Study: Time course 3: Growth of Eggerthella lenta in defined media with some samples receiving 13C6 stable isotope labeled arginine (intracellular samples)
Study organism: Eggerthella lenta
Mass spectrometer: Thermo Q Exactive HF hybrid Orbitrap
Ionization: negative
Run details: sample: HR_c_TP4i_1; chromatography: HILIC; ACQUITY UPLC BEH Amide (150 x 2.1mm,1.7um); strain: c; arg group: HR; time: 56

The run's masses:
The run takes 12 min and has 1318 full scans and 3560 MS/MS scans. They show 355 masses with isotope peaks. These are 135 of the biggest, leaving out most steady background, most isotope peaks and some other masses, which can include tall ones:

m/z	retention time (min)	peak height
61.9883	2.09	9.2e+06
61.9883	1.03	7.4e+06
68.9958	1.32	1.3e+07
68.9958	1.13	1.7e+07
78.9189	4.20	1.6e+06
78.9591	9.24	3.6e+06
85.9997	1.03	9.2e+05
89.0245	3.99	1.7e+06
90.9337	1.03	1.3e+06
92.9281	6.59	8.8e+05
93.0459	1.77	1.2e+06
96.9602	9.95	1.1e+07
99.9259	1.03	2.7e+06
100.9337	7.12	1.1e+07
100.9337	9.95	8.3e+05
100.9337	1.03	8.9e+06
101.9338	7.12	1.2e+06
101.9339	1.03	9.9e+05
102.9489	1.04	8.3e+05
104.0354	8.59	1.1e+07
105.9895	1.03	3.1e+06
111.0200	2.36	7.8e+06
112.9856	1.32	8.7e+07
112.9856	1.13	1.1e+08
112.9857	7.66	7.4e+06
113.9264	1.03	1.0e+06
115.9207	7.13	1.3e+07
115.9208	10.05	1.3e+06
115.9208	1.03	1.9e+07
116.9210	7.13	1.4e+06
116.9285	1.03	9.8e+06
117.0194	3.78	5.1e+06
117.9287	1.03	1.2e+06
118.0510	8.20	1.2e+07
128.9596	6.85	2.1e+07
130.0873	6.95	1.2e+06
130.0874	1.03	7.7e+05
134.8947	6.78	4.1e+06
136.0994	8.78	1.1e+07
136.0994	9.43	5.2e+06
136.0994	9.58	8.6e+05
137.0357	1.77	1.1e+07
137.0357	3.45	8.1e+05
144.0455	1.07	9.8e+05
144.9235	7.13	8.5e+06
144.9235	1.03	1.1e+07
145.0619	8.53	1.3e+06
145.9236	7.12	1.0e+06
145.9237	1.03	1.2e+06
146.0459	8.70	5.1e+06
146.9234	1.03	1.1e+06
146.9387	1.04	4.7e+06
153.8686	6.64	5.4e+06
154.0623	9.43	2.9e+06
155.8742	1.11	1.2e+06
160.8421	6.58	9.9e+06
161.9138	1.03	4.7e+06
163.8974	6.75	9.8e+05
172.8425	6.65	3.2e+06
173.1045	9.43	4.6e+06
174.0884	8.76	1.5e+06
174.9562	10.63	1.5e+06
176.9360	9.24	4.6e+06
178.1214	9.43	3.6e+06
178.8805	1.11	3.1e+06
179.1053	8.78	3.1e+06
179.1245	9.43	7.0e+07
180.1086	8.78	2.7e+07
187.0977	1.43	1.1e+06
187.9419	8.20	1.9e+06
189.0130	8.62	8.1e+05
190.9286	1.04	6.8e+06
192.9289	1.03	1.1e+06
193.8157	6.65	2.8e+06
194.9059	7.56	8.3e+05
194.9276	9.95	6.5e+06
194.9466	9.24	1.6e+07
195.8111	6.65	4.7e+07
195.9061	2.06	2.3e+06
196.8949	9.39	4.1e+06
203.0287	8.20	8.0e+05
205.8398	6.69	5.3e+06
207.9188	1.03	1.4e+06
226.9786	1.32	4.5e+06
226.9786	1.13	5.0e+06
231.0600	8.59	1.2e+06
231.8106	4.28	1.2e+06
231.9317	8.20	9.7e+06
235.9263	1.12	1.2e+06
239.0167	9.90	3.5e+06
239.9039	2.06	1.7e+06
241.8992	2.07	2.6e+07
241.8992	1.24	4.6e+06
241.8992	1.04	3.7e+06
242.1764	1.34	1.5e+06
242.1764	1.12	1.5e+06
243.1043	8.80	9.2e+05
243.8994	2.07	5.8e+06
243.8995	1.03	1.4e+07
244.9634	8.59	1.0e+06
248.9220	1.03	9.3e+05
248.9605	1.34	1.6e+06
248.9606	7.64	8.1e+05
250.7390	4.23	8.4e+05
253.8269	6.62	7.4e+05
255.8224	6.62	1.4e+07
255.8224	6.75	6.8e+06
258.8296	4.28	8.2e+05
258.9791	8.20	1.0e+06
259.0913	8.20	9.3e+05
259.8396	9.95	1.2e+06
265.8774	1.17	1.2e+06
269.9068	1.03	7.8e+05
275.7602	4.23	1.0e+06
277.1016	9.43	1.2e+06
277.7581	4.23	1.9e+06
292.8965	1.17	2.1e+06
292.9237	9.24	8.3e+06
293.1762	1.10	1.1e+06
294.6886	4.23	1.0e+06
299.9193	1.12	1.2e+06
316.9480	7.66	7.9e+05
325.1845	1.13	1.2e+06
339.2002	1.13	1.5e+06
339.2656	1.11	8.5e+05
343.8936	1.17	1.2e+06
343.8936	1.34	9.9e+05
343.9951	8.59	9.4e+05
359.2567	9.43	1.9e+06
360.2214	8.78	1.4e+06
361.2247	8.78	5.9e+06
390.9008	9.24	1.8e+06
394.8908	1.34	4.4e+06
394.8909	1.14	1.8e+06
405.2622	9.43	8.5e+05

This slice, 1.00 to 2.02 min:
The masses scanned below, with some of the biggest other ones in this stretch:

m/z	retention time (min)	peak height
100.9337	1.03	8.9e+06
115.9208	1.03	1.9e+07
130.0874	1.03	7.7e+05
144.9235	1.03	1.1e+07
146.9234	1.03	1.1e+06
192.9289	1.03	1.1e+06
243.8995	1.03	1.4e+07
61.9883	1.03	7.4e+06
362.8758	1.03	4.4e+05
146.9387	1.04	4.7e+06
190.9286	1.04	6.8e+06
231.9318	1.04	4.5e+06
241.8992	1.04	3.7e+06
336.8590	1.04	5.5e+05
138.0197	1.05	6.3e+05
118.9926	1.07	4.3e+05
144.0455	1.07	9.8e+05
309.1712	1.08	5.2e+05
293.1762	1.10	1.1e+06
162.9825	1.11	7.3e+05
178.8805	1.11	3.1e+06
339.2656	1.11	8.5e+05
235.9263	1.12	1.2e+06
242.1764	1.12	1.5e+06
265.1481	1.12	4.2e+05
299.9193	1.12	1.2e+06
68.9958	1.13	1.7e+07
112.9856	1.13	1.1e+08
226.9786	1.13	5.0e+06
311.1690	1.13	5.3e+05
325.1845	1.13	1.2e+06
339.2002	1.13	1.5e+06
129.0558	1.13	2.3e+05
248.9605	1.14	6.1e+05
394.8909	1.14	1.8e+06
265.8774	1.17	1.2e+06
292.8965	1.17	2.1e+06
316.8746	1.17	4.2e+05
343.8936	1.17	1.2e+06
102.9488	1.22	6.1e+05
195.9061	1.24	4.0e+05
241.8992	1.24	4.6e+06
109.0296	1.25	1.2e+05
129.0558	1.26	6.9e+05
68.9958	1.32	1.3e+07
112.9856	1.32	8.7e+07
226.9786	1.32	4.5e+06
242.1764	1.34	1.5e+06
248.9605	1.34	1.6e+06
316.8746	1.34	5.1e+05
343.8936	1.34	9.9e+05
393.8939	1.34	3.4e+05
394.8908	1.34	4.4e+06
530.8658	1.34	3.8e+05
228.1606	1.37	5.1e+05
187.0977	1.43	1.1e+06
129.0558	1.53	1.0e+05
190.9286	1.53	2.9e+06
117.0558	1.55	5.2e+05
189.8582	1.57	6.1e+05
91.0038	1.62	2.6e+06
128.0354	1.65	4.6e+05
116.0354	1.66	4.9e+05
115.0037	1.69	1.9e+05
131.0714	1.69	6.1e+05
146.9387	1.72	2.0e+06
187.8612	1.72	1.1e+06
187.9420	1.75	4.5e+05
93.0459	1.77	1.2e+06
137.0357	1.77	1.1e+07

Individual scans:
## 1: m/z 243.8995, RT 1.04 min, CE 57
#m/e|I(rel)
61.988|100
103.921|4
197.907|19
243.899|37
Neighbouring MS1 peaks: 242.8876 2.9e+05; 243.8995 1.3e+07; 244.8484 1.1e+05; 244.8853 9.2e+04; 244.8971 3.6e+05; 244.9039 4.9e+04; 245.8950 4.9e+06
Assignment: Reads as inorganic or metal-containing ion.

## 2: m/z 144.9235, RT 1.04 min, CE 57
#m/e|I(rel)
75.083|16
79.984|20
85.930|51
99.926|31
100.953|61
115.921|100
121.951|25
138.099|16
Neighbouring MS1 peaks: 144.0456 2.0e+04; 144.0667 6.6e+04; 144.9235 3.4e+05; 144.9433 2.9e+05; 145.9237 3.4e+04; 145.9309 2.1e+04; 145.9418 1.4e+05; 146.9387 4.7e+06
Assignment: Reads as inorganic or metal-containing ion.

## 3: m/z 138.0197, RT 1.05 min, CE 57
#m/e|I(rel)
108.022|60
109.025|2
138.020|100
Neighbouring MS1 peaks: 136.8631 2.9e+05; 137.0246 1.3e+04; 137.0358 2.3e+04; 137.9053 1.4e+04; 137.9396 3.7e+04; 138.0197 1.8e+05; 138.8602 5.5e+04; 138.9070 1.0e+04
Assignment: Likely formula C6H5NO3 ([M-H]-, ion C6H4NO3-).

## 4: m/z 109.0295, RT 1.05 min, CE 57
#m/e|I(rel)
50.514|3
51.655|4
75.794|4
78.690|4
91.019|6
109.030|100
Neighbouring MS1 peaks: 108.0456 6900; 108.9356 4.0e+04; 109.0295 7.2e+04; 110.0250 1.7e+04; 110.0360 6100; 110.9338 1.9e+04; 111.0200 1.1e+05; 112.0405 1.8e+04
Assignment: Ion formula C6H5O2-; adduct and structure open. A better scan would help confirm this.

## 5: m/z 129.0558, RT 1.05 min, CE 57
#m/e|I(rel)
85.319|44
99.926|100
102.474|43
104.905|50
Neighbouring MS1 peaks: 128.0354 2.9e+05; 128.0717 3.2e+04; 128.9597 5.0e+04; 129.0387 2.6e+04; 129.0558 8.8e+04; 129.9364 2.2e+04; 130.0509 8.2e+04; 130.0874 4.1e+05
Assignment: Ion formula C6H9O3-; adduct and structure open. A better scan would help confirm this. Much of the strong signal is not assigned to this ion. The spectrum may be mixed.

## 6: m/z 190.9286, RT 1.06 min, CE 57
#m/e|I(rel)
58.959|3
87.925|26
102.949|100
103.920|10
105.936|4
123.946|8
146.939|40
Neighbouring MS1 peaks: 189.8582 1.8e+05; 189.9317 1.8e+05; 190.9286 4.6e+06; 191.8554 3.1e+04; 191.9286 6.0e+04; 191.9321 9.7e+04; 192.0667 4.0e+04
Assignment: Reads as inorganic or metal-containing ion.

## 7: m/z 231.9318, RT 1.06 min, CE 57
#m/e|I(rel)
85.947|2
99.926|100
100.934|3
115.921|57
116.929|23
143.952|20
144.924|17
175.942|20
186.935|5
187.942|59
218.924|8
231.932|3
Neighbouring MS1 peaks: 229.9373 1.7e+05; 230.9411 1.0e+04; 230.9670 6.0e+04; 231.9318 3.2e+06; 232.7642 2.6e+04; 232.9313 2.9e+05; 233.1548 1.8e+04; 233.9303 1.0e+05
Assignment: Reads as inorganic or metal-containing ion.

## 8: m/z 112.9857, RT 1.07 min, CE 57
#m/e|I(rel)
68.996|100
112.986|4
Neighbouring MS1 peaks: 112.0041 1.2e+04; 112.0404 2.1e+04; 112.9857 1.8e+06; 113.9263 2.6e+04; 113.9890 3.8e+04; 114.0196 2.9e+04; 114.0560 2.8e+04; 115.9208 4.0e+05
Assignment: Ion formula C2F3O2-; adduct and structure open. Possibly formed in the source.
Annotated peaks:
- 112.986 C2F3O2- precursor
- 68.996 CF3- (loss of CO2)

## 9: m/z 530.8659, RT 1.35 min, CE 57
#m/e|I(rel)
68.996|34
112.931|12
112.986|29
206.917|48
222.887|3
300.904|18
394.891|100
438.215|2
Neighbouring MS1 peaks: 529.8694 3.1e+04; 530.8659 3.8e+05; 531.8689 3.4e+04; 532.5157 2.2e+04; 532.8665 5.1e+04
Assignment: Reads as inorganic or metal-containing ion.

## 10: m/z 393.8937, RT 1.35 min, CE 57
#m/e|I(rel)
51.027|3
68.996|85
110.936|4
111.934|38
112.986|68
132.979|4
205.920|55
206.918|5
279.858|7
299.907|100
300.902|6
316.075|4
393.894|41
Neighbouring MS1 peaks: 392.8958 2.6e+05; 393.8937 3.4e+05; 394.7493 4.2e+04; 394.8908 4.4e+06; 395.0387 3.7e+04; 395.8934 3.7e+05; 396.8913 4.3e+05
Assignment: Reads as inorganic or metal-containing ion.

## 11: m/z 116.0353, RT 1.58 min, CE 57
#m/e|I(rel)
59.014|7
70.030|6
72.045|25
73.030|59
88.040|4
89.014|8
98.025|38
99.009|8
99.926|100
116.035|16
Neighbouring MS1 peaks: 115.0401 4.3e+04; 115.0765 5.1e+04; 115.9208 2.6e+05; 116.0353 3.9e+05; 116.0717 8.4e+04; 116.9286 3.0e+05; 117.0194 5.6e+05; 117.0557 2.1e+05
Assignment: Ion formula C4H6NO3-; adduct and structure open.
Annotated peaks:
- 116.035 C4H6NO3- precursor
- 99.009 C4H3O3- (loss of NH3)
- 98.025 C4H4NO2- (loss of H2O)
- 73.030 C3H5O2- (loss of HNCO)
- 72.045 C3H6NO- (loss of CO2)
- 70.030 C3H4NO- (loss of CH2O2)
- 59.014 C2H3O2- (loss of C2H3NO)

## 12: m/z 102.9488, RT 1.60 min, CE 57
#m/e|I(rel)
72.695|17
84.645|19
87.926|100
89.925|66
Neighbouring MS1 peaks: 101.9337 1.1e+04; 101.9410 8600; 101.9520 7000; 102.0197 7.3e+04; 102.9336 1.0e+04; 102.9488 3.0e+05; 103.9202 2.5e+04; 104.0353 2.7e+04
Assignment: Reads as inorganic or metal-containing ion. A better scan would help confirm this.

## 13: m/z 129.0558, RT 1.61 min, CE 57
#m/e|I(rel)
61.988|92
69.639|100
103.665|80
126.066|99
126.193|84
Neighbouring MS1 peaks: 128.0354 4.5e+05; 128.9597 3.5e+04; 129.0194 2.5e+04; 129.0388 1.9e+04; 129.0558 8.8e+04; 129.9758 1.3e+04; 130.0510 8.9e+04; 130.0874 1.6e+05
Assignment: Ion formula C6H9O3-; adduct and structure open. A better scan would help confirm this. Much of the strong signal is not assigned to this ion. The spectrum may be mixed.

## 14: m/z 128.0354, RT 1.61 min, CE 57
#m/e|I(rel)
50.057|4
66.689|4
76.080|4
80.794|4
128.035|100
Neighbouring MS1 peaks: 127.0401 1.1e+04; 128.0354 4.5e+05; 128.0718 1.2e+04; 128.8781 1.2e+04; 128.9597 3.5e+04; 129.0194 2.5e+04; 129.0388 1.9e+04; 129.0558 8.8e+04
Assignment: Ion formula probably C5H6NO3-. A better scan would help confirm this.

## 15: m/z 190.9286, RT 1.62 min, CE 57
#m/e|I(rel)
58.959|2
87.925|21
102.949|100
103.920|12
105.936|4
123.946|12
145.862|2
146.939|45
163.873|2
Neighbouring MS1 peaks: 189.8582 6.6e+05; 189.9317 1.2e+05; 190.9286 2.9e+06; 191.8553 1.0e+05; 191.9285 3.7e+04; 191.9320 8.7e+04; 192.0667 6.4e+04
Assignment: Reads as inorganic or metal-containing ion.

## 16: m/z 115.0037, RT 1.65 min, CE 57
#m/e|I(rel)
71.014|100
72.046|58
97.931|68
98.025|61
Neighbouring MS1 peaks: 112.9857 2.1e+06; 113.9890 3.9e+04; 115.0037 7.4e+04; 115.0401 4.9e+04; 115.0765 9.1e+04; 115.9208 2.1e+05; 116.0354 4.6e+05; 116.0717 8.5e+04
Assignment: Ion formula C4H3O4-; adduct and structure open. The spectrum may be mixed.

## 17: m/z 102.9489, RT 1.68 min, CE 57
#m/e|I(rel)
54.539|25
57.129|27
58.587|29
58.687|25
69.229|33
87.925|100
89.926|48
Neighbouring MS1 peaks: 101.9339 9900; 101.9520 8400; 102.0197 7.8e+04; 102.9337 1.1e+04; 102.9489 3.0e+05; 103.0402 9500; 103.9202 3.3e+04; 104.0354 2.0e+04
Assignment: Reads as inorganic or metal-containing ion. A better scan would help confirm this.

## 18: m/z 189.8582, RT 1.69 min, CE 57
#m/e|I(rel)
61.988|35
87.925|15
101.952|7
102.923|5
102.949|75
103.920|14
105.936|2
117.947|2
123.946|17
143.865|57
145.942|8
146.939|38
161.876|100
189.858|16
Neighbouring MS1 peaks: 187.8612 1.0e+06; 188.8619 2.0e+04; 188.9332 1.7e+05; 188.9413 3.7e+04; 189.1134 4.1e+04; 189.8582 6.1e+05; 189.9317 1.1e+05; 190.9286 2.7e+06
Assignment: Reads as inorganic or metal-containing ion.

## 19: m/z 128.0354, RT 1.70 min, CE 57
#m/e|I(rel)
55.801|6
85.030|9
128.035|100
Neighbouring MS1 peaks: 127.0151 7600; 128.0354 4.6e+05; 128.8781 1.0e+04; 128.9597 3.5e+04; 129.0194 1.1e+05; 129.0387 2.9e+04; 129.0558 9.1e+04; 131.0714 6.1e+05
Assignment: Ion formula C5H6NO3-; adduct and structure open. A better scan would help confirm this.
Annotated peaks:
- 128.035 C5H6NO3- precursor
- 85.030 C4H5O2- (loss of HNCO)

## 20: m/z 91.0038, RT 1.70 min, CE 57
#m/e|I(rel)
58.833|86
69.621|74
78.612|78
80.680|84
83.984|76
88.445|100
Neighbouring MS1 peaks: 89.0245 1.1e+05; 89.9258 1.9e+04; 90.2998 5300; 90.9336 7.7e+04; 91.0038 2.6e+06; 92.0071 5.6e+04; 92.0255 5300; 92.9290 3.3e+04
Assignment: Ion formula probably C2H3O4-. A better scan would help confirm this. Much of the strong signal is not assigned to this ion.

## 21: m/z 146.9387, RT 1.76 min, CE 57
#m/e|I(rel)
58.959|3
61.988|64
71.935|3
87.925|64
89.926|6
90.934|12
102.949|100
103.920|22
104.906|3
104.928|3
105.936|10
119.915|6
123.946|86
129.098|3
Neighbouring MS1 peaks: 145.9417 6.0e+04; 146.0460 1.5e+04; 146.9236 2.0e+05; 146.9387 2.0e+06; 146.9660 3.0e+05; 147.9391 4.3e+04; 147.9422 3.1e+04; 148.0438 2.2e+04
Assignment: Reads as inorganic or metal-containing ion.

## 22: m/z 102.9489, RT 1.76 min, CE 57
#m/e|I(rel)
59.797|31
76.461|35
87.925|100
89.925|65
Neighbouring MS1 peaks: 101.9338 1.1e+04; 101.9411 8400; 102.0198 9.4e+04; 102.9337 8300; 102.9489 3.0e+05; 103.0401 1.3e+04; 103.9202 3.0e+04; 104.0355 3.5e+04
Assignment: Reads as inorganic or metal-containing ion. A better scan would help confirm this.

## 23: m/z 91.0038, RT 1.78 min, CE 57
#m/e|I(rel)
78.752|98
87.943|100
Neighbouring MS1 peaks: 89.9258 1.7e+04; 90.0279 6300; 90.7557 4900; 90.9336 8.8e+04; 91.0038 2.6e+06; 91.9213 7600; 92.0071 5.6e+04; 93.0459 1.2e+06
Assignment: Ion formula probably C2H3O4-. A better scan would help confirm this. Much of the strong signal is not assigned to this ion.

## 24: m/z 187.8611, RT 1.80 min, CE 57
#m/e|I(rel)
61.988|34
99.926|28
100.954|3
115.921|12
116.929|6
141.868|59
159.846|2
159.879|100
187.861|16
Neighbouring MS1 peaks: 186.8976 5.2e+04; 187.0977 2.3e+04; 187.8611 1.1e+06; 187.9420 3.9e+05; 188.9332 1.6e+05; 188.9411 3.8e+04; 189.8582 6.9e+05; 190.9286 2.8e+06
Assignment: Reads as inorganic or metal-containing ion.

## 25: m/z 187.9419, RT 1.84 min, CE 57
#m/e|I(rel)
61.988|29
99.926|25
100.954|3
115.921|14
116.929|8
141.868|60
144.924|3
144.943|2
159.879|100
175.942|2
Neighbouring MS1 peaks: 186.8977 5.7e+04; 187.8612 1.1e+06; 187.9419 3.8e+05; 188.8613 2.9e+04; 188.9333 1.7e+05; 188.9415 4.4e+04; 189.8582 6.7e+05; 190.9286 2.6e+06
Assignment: Reads as inorganic or metal-containing ion. The spectrum may be mixed.

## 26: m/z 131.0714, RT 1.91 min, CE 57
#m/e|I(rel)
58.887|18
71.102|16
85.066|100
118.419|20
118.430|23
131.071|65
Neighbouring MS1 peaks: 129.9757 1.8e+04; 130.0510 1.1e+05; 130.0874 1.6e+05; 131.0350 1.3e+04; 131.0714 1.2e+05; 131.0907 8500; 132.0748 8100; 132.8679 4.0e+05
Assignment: Ion formula C6H11O3-; adduct and structure open. A better scan would help confirm this.
Annotated peaks:
- 131.071 C6H11O3- precursor
- 85.066 C5H9O- (loss of CH2O2)

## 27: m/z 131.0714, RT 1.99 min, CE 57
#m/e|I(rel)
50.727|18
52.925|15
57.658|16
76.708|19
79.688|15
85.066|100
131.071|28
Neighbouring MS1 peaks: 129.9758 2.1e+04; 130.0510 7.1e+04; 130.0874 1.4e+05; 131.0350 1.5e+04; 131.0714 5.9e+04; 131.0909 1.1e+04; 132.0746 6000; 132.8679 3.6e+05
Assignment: Ion formula C6H11O3-; adduct and structure open.
Annotated peaks:
- 131.071 C6H11O3- precursor
- 85.066 C5H9O- (loss of CH2O2)

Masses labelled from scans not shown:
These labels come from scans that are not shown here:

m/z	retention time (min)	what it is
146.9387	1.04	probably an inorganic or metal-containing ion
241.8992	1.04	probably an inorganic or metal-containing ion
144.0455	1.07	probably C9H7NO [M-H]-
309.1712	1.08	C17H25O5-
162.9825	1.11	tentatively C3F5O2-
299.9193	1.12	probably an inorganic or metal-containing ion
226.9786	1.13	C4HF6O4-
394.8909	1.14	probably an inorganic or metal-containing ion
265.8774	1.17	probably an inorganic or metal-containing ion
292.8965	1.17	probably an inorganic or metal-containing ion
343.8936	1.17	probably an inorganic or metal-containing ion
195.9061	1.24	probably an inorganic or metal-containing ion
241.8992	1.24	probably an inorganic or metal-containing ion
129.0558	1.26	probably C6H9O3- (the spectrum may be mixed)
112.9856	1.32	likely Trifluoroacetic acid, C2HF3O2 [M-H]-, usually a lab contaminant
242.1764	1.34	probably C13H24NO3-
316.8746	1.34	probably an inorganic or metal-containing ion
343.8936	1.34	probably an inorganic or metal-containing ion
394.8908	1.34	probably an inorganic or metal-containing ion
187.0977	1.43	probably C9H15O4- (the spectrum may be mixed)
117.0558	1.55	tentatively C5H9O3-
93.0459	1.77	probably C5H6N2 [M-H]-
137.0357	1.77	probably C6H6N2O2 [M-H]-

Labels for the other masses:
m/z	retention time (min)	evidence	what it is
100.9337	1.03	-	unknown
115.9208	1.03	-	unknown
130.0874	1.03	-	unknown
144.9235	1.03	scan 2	probably an inorganic or metal-containing ion
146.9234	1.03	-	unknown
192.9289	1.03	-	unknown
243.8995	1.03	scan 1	probably an inorganic or metal-containing ion
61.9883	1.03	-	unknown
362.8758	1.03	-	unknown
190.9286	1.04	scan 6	probably an inorganic or metal-containing ion
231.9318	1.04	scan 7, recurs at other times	probably an inorganic or metal-containing ion (perhaps background, or a peak's tail)
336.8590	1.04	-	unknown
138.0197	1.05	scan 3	probably C6H5NO3 [M-H]-
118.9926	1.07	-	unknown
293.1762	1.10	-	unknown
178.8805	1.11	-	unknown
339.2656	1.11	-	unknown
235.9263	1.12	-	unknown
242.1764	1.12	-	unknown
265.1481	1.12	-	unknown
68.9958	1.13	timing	probably an in-source fragment of the molecule that gives 112.9856 (C2F3O2-)
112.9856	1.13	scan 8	probably C2F3O2-
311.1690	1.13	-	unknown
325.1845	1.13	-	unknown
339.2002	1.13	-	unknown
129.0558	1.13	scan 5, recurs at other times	probably C6H9O3- (the spectrum may be mixed) (perhaps background, or a peak's tail)
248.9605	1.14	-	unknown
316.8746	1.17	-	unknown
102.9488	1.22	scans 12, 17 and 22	probably an inorganic or metal-containing ion
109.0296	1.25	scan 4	probably C6H5O2-
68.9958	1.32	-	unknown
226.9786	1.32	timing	probably [2M-H]- of the molecule that gives 112.9856 (likely Trifluoroacetic acid), usually a lab contaminant
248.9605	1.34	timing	probably [2M+Na-2H]- of the molecule that gives 112.9856 (likely Trifluoroacetic acid), usually a lab contaminant
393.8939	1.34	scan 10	probably an inorganic or metal-containing ion
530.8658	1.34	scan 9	probably an inorganic or metal-containing ion
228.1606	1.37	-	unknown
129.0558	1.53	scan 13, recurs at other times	probably C6H9O3- (the spectrum may be mixed) (perhaps background, or a peak's tail)
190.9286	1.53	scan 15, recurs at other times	probably an inorganic or metal-containing ion (perhaps background, or a peak's tail)
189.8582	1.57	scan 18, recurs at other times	probably an inorganic or metal-containing ion (perhaps background, or a peak's tail)
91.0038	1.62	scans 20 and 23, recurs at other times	tentatively C2H3O4- (the spectrum may be mixed) (perhaps background, or a peak's tail)
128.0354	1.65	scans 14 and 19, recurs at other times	tentatively C5H6NO3- (perhaps background, or a peak's tail)
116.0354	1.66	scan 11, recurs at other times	C4H6NO3- (perhaps background, or a peak's tail)
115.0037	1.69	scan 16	probably C4H3O4- (the spectrum may be mixed)
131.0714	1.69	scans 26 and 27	probably C6H11O3-
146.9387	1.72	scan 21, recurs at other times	probably an inorganic or metal-containing ion (perhaps background, or a peak's tail)
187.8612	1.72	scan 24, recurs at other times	probably an inorganic or metal-containing ion (perhaps background, or a peak's tail)
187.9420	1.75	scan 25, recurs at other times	probably an inorganic or metal-containing ion (perhaps background, or a peak's tail)

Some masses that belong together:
- At 1.32 min, 3 masses probably come from one molecule, likely Trifluoroacetic acid (C2HF3O2), usually a lab contaminant: 112.9856 [M-H]-, 226.9786 [2M-H]- and 248.9605 [2M+Na-2H]-.